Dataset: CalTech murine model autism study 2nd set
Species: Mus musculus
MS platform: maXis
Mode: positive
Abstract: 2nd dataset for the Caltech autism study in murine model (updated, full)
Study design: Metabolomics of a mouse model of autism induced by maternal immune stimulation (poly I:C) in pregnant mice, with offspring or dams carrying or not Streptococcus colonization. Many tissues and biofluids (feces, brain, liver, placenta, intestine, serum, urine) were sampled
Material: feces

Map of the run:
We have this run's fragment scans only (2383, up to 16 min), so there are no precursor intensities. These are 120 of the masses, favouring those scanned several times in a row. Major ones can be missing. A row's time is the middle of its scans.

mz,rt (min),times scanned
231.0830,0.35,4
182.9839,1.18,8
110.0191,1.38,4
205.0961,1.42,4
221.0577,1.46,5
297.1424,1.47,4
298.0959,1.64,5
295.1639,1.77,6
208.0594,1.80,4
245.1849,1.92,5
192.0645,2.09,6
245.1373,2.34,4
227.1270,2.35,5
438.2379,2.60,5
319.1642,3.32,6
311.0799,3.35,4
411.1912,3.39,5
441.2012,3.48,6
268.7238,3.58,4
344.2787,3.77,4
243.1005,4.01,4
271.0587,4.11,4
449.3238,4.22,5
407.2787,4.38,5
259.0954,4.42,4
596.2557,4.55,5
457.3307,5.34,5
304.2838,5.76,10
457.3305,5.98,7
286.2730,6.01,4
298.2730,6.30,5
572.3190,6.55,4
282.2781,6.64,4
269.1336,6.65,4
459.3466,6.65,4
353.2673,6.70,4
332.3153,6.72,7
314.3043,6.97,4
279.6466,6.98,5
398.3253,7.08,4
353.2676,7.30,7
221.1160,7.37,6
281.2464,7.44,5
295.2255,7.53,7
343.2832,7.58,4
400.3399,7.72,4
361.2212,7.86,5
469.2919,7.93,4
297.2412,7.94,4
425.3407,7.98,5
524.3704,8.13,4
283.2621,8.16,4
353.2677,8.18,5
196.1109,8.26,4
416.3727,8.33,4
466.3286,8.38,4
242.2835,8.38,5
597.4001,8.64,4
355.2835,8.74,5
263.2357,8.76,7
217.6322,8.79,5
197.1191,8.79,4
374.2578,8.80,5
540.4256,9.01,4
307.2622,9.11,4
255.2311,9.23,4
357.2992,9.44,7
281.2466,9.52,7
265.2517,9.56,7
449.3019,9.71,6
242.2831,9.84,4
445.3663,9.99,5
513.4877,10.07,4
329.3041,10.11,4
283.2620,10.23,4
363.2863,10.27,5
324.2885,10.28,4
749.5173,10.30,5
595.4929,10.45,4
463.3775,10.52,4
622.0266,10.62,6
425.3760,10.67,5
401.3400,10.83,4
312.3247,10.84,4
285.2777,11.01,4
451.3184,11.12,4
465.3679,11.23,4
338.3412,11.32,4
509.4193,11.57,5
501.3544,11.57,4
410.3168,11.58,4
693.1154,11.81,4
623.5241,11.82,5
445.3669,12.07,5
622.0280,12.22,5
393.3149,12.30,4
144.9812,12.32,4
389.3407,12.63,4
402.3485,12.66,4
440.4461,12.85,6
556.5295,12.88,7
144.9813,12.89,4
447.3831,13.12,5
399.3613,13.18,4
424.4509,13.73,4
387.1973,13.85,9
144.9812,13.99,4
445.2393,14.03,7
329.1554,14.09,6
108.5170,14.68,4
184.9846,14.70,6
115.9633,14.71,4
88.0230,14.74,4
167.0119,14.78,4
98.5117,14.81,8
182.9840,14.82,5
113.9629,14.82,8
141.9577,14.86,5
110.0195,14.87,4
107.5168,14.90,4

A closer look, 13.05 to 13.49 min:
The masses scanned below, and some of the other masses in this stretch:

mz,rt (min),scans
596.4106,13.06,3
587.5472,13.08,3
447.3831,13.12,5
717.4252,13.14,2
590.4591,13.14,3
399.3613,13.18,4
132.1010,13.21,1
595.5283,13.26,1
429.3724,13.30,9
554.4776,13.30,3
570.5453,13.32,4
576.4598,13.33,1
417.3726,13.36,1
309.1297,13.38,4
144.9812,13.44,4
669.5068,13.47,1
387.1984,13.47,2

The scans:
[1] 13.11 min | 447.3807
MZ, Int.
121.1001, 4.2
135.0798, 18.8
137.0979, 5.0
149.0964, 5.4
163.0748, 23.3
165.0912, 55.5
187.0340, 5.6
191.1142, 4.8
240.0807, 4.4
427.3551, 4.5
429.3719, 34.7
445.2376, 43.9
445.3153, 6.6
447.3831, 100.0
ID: Likely formula C29H50O3 ([M+H]+, ion C29H51O3+). Confidence 0.89. Class: Prenol lipids.
Possible structures for C29H50O3 [M+H]+ (probability):
0.49 Tocopherylquinone, CC1=C(C)C(=O)C(CCC(C)(O)CCCC(C)CCCC(C)CCCC(C)C)=C(C)C1=O
0.08 CC1=C(C)C2(O)OC(C)(CCCC(C)CCCC(C)CCCC(C)C)CCC2=C(C)C1=O
0.07 Cc1c(O)c(C)c2c(c1CO)OC(C)(CCCC(C)CCCC(C)CCCC(C)C)CC2
0.04 CC1=C(C)C(=O)C2(CCC(C)CCCC(C)CCCC(C)CCCC(C)C)OC2(C)C1=O
0.03 CC1=C(C)C2=C(CCC(C)(CCCC(C)CCCC(C)CCCC(C)C)O2)C(C)(O)C1=O
0.29 none of these
Peak assignments:
121.1001 C9H13+
135.0798 C9H11O+
149.0964 C10H13O+
163.0748 C10H11O2+
165.0912 C10H13O2+
429.3719 C29H49O2+ (H2O lost)
447.3831 C29H51O3+ precursor

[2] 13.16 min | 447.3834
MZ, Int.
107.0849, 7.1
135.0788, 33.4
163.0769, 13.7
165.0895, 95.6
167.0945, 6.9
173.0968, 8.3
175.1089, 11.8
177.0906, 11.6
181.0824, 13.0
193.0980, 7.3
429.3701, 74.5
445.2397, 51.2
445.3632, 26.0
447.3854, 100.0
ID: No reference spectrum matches. Formula: undetermined. Mass differences fit H2O to 429.3701. Small ions: 107.0849 C8H11+.

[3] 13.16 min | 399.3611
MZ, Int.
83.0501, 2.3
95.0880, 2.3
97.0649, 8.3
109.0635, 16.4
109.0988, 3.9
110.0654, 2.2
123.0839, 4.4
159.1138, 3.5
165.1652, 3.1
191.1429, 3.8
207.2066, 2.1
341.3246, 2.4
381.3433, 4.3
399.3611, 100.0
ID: Tentative composition C28H47O+.

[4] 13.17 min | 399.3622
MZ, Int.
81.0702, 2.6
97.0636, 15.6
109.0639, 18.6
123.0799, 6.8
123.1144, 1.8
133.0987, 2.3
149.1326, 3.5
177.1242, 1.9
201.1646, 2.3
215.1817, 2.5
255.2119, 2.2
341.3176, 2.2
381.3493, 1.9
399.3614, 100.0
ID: Likely formula C28H46O ([M+H]+, ion C28H47O+). Confidence 0.83. Class: Steroids and steroid derivatives.
Possible structures for C28H46O [M+H]+ (probability):
0.29 CCC(C)CCCC(C)C1CCC2C3CCC4=CC(=O)CCC4(C)C3CCC12C
0.14 campest-4-en-3-one, CC(C)C(C)CCC(C)C1CCC2C3CCC4=CC(=O)CCC4(C)C3CCC12C
0.06 CC(C)CCCC(C)C1CCC2C3C(C)CC4=CC(=O)CCC4(C)C3CCC12C
0.05 CCC(CCCC(C)C)C1CCC2C3CCC4=CC(=O)CCC4(C)C3CCC12C
0.46 none of these
Peak assignments:
81.0702 C6H9+
97.0636 C6H9O+
109.0639 C7H9O+
123.0799 C8H11O+
149.1326 C11H17+
341.3176 C25H41+ (C3H6O lost)
381.3493 C28H45+ (H2O lost)
399.3614 C28H47O+ precursor

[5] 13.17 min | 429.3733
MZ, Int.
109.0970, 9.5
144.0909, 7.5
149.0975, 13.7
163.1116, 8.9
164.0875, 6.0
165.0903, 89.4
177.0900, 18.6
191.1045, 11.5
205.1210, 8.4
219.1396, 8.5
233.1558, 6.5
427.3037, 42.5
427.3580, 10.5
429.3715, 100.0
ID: Ion formula C29H49O2+; adduct and structure open. This scan alone may not settle the call. Confidence 0.94.
Peak assignments:
163.1116 C11H15O+
165.0903 C10H13O2+
177.0900 C11H13O2+
191.1045 C12H15O2+
205.1210 C13H17O2+
429.3715 C29H49O2+ precursor

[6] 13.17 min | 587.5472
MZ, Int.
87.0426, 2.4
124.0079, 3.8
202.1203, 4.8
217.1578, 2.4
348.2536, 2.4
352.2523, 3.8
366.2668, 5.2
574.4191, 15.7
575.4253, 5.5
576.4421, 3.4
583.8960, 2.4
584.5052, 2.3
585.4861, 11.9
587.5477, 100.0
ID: Ion formula C36H72N2NaO2+; adduct and structure open. Another ion of the same compound would help confirm this.

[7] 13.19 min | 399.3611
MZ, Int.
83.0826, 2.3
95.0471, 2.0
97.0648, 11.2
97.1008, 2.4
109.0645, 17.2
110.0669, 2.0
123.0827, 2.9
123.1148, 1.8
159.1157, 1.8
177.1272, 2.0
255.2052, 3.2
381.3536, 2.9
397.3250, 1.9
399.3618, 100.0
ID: Likely formula C28H46O ([M+H]+, ion C28H47O+). Confidence 0.77. Class: Steroids and steroid derivatives.
Possible structures for C28H46O [M+H]+ (probability):
0.29 CCC(C)CCCC(C)C1CCC2C3CCC4=CC(=O)CCC4(C)C3CCC12C
0.06 campest-4-en-3-one, CC(C)C(C)CCC(C)C1CCC2C3CCC4=CC(=O)CCC4(C)C3CCC12C
0.05 CC(C)CCCC(C)C1CCC2C3C(C)CC4=CC(=O)CCC4(C)C3CCC12C
0.05 CCC(CCCC(C)C)C1CCC2C3CCC4=CC(=O)CCC4(C)C3CCC12C
0.55 none of these
Peak assignments:
97.0648 C6H9O+
97.1008 C7H13+
109.0645 C7H9O+
159.1157 C12H15+
177.1272 C12H17O+
399.3618 C28H47O+ precursor

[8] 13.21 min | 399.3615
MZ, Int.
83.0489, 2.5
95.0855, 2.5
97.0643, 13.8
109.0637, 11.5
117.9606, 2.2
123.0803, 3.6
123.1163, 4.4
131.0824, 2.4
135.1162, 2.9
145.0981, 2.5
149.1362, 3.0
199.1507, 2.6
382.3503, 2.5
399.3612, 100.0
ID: Likely formula C28H46O ([M+H]+, ion C28H47O+). Confidence 0.72. Class: Steroids and steroid derivatives.
Possible structures for C28H46O [M+H]+ (probability):
0.20 CCC(C)CCCC(C)C1CCC2C3CCC4=CC(=O)CCC4(C)C3CCC12C
0.06 campest-4-en-3-one, CC(C)C(C)CCC(C)C1CCC2C3CCC4=CC(=O)CCC4(C)C3CCC12C
0.04 Brassicasterol, CC(C)C(C)C=CC(C)C1CCC2C3CC=C4CC(O)CCC4(C)C3CCC12C
0.03 CC(C)CCCC(C)C1CCC2C3C(C)CC4=CC(=O)CCC4(C)C3CCC12C
0.67 none of these
Peak assignments:
83.0489 C5H7O+
95.0855 C7H11+
97.0643 C6H9O+
109.0637 C7H9O+
123.0803 C8H11O+
123.1163 C9H15+
135.1162 C10H15+
399.3612 C28H47O+ precursor

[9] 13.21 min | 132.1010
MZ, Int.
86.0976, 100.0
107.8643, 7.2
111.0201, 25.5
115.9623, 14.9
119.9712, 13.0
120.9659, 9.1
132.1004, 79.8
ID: Ion formula C6H14NO2+; adduct and structure open. This scan alone may not settle the call.

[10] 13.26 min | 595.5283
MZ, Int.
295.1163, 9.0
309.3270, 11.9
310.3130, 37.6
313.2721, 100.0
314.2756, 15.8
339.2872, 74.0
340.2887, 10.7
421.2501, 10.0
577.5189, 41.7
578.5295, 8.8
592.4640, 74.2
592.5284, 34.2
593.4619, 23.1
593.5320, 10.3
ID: Tentative composition C37H71O5+.

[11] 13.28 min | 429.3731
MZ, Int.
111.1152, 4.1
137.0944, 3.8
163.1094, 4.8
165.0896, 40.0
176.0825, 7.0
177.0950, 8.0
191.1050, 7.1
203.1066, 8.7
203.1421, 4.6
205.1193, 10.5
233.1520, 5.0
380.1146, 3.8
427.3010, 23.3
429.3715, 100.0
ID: Tentative composition C29H49O2+. Confidence 0.82.
Peak assignments:
137.0944 C9H13O+
165.0896 C10H13O2+
176.0825 C11H12O2+•
191.1050 C12H15O2+
203.1066 C13H15O2+
203.1421 C14H19O+
233.1520 C15H21O2+ (C14H28 lost)
429.3715 C29H49O2+ precursor

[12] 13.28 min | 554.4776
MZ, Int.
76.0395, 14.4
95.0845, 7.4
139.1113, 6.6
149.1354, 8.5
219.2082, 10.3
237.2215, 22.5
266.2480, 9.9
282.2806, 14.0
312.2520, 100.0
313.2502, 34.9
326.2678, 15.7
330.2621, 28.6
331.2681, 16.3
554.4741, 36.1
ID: Likely formula C33H63NO5 ([M+H]+, ion C33H64NO5+). Confidence 0.94. Class: Carboxylic acids and derivatives.
Possible structures for C33H63NO5 [M+H]+ (probability):
0.17 Topostin B-553, CCCCCCCCCCCCCC(CC(=O)NCC(=O)O)OC(=O)CCCCCCCCCCCC(C)C
0.14 CC(C)CCCCCCCCCCCC(=O)OC(CCCCCCCCCCC(C)C)CC(=O)NCC(=O)O
0.69 none of these
Peak assignments:
76.0395 C2H6NO2+
95.0845 C7H11+
139.1113 C9H15O+
237.2215 C16H29O+
266.2480 C17H32NO+
312.2520 C18H34NO3+
326.2678 C19H36NO3+
330.2621 C18H36NO4+
554.4741 C33H64NO5+ precursor

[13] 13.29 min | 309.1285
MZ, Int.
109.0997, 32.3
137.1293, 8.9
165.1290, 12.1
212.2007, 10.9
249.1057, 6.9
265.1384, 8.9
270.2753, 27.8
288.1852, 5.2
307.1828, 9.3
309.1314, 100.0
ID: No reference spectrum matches. Formula: undetermined. Mass differences fit CO2 to 265.1384, C2H4O2 to 249.1057.

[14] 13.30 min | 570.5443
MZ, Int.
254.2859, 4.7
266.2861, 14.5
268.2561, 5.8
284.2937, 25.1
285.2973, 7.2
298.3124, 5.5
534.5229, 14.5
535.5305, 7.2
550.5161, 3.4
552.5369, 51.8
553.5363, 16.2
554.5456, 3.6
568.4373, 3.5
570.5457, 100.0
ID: Tentative composition C35H72NO4+. This scan alone may not settle the call.

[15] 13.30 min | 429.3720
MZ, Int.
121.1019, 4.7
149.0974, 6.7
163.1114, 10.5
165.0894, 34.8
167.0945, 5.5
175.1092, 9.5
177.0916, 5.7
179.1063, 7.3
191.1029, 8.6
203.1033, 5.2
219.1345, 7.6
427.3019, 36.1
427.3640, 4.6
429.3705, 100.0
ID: Tentative composition C29H49O2+.

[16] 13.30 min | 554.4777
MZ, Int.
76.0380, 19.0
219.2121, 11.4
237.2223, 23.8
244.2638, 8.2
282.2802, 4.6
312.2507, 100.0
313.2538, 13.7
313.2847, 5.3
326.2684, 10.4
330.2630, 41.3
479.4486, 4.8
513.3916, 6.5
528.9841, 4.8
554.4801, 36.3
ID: Likely formula C33H63NO5 ([M+H]+, ion C33H64NO5+). This scan alone may not settle the call. Confidence 0.73.
Possible structures for C33H63NO5 [M+H]+ (probability):
0.15 Topostin B-553, CCCCCCCCCCCCCC(CC(=O)NCC(=O)O)OC(=O)CCCCCCCCCCCC(C)C
0.03 2-(9-tetradecanoyloxyheptadecanoylamino)acetic acid, CCCCCCCCCCCCCC(=O)OC(CCCCCCCC)CCCCCCCC(=O)NCC(=O)O
0.03 2-(9-decanoyloxyhenicosanoylamino)acetic acid, CCCCCCCCCCCCC(CCCCCCCC(=O)NCC(=O)O)OC(=O)CCCCCCCCC
0.03 2-(9-undecanoyloxyicosanoylamino)acetic acid, CCCCCCCCCCCC(CCCCCCCC(=O)NCC(=O)O)OC(=O)CCCCCCCCCC
0.76 none of these
Peak assignments:
76.0380 C2H6NO2+
244.2638 C15H34NO+
312.2507 C18H34NO3+
326.2684 C19H36NO3+
330.2630 C18H36NO4+
554.4801 C33H64NO5+ precursor

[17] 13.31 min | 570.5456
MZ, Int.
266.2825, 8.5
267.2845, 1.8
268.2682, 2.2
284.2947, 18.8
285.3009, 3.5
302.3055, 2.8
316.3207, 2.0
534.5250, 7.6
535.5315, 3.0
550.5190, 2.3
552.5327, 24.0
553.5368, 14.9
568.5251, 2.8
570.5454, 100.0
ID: Tentatively the lipid Cer 35:0;O3 (C35H71NO4, [M+H]+). Confidence 0.51.
Peak assignments:
266.2825 C18H36N+
284.2947 C18H38NO+
302.3055 C18H40NO2+
316.3207 C19H42NO2+
534.5250 C35H68NO2+ (2 H2O lost)
552.5327 C35H70NO3+ (H2O lost)
570.5454 C35H72NO4+ precursor

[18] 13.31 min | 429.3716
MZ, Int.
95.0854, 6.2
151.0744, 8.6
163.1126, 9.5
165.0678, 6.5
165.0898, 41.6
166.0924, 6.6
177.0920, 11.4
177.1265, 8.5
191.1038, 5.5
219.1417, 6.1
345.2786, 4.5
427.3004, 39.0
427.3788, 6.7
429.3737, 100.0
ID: Ion formula C29H49O2+; adduct and structure open.

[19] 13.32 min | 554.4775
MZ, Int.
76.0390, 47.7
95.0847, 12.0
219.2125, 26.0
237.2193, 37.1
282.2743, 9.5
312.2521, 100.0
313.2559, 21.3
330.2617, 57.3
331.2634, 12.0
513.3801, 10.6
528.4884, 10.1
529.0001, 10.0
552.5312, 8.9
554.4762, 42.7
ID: Likely formula C33H63NO5 ([M+H]+, ion C33H64NO5+). Confidence 0.93. Class: Carboxylic acids and derivatives.
Possible structures for C33H63NO5 [M+H]+ (probability):
0.17 Topostin B-553, CCCCCCCCCCCCCC(CC(=O)NCC(=O)O)OC(=O)CCCCCCCCCCCC(C)C
0.14 CC(C)CCCCCCCCCCCC(=O)OC(CCCCCCCCCCC(C)C)CC(=O)NCC(=O)O
0.69 none of these
Peak assignments:
76.0390 C2H6NO2+
95.0847 C7H11+
237.2193 C16H29O+
312.2521 C18H34NO3+
330.2617 C18H36NO4+
554.4762 C33H64NO5+ precursor

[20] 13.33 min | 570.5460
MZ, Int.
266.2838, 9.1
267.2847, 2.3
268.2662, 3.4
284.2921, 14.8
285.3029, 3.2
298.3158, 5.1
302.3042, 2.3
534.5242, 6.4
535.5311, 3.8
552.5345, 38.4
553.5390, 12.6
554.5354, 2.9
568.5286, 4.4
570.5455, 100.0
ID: Tentatively the lipid Cer 35:0;O3 (C35H71NO4, [M+H]+). Confidence 0.51.
Peak assignments:
266.2838 C18H36N+
284.2921 C18H38NO+
302.3042 C18H40NO2+
534.5242 C35H68NO2+ (2 H2O lost)
552.5345 C35H70NO3+ (H2O lost)
570.5455 C35H72NO4+ precursor

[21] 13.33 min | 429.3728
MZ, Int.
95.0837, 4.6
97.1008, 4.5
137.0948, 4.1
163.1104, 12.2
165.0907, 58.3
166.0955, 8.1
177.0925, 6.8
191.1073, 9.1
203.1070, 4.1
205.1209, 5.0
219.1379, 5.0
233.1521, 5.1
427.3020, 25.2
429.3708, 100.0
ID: Likely formula C29H48O2 ([M+H]+, ion C29H49O2+). Confidence 0.85. Class: Prenol lipids.
Possible structures for C29H48O2 [M+H]+ (probability):
0.25 Cc1c(C)c2c(c(C)c1O)CCC(C)(C=CCC(C)CCCC(C)CCCC(C)C)O2
0.04 Cc1c(C)c2c(c(C)c1O)CCC(C)(CCCC(C)CCCC(C)CCC1CC1C)O2
0.03 C=C(C)C(CCC(C)CCCC(C)C)CCC1(C)CCc2c(C)c(O)c(C)c(C)c2O1
0.68 none of these
Peak assignments:
97.1008 C7H13+
137.0948 C9H13O+
163.1104 C11H15O+
165.0907 C10H13O2+
203.1070 C13H15O2+
205.1209 C13H17O2+
219.1379 C14H19O2+
233.1521 C15H21O2+ (C14H28 lost)
429.3708 C29H49O2+ precursor

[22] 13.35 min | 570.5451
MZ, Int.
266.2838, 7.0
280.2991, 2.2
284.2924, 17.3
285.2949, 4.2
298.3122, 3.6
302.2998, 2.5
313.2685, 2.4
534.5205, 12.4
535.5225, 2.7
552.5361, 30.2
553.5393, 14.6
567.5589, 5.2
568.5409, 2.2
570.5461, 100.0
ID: Tentative composition C35H72NO4+. This scan alone may not settle the call. Confidence 0.79.
Peak assignments:
266.2838 C18H36N+
280.2991 C19H38N+
284.2924 C18H38NO+
534.5205 C35H68NO2+ (2 H2O lost)
570.5461 C35H72NO4+ precursor

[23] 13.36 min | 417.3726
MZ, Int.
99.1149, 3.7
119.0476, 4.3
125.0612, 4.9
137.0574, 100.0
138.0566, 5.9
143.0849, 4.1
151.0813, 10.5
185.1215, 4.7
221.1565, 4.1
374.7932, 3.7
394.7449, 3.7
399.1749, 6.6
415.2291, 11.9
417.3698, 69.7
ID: Tentative composition C28H49O2+. Much of the strong signal is not assigned to this ion.

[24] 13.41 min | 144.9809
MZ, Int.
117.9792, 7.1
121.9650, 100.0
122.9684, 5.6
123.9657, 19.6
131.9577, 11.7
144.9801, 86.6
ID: Likely inorganic or metal-containing ion. Confidence 0.80.

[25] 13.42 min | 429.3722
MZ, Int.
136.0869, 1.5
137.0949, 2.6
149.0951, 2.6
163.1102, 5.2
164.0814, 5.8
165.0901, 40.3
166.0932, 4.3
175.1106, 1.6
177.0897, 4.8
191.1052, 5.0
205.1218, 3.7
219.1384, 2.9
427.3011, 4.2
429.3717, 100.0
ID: Likely formula C29H48O2 ([M+H]+, ion C29H49O2+). Confidence 0.73. Class: Prenol lipids.
Peak assignments:
137.0949 C9H13O+
149.0951 C10H13O+
163.1102 C11H15O+
164.0814 C10H12O2+•
165.0901 C10H13O2+
175.1106 C12H15O+
177.0897 C11H13O2+
191.1052 C12H15O2+
205.1218 C13H17O2+
429.3717 C29H49O2+ precursor

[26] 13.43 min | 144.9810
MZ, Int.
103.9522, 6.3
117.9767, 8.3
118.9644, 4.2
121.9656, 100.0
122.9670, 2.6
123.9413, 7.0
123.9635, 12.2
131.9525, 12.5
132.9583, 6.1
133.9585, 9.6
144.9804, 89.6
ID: Likely inorganic or metal-containing ion. Confidence 0.80.

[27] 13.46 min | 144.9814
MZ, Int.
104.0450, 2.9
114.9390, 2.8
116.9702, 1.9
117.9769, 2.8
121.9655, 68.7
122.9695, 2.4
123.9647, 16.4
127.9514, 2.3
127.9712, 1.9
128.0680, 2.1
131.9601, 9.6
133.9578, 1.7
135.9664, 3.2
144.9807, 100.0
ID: Likely inorganic or metal-containing ion. Confidence 0.80.

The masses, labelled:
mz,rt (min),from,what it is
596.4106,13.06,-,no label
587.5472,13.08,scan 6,probably C36H72N2NaO2+
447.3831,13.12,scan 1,probably C29H50O3 [M+H]+
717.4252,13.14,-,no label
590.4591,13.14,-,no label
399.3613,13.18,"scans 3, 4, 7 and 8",probably C28H46O [M+H]+
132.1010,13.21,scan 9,probably C6H14NO2+
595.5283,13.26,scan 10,tentatively C37H71O5+
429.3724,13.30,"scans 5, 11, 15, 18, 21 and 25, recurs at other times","probably C29H48O2 [M+H]+ (perhaps background, or a peak's tail)"
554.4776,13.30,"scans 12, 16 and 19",probably C33H63NO5 [M+H]+
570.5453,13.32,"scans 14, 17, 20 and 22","tentatively Cer 35:0;O3, C35H71NO4 [M+H]+"
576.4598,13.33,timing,probably [M+Na]+ of the molecule that gives 554.4776 (C33H63NO5)
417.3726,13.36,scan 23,tentatively C28H49O2+ (the spectrum may be mixed)
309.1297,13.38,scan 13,no label
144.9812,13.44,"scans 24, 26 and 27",probably an inorganic or metal-containing ion
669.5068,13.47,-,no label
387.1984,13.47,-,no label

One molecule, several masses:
- At 13.30 min, 2 masses probably come from one molecule, C33H63NO5: 554.4776 [M+H]+ and 576.4598 [M+Na]+.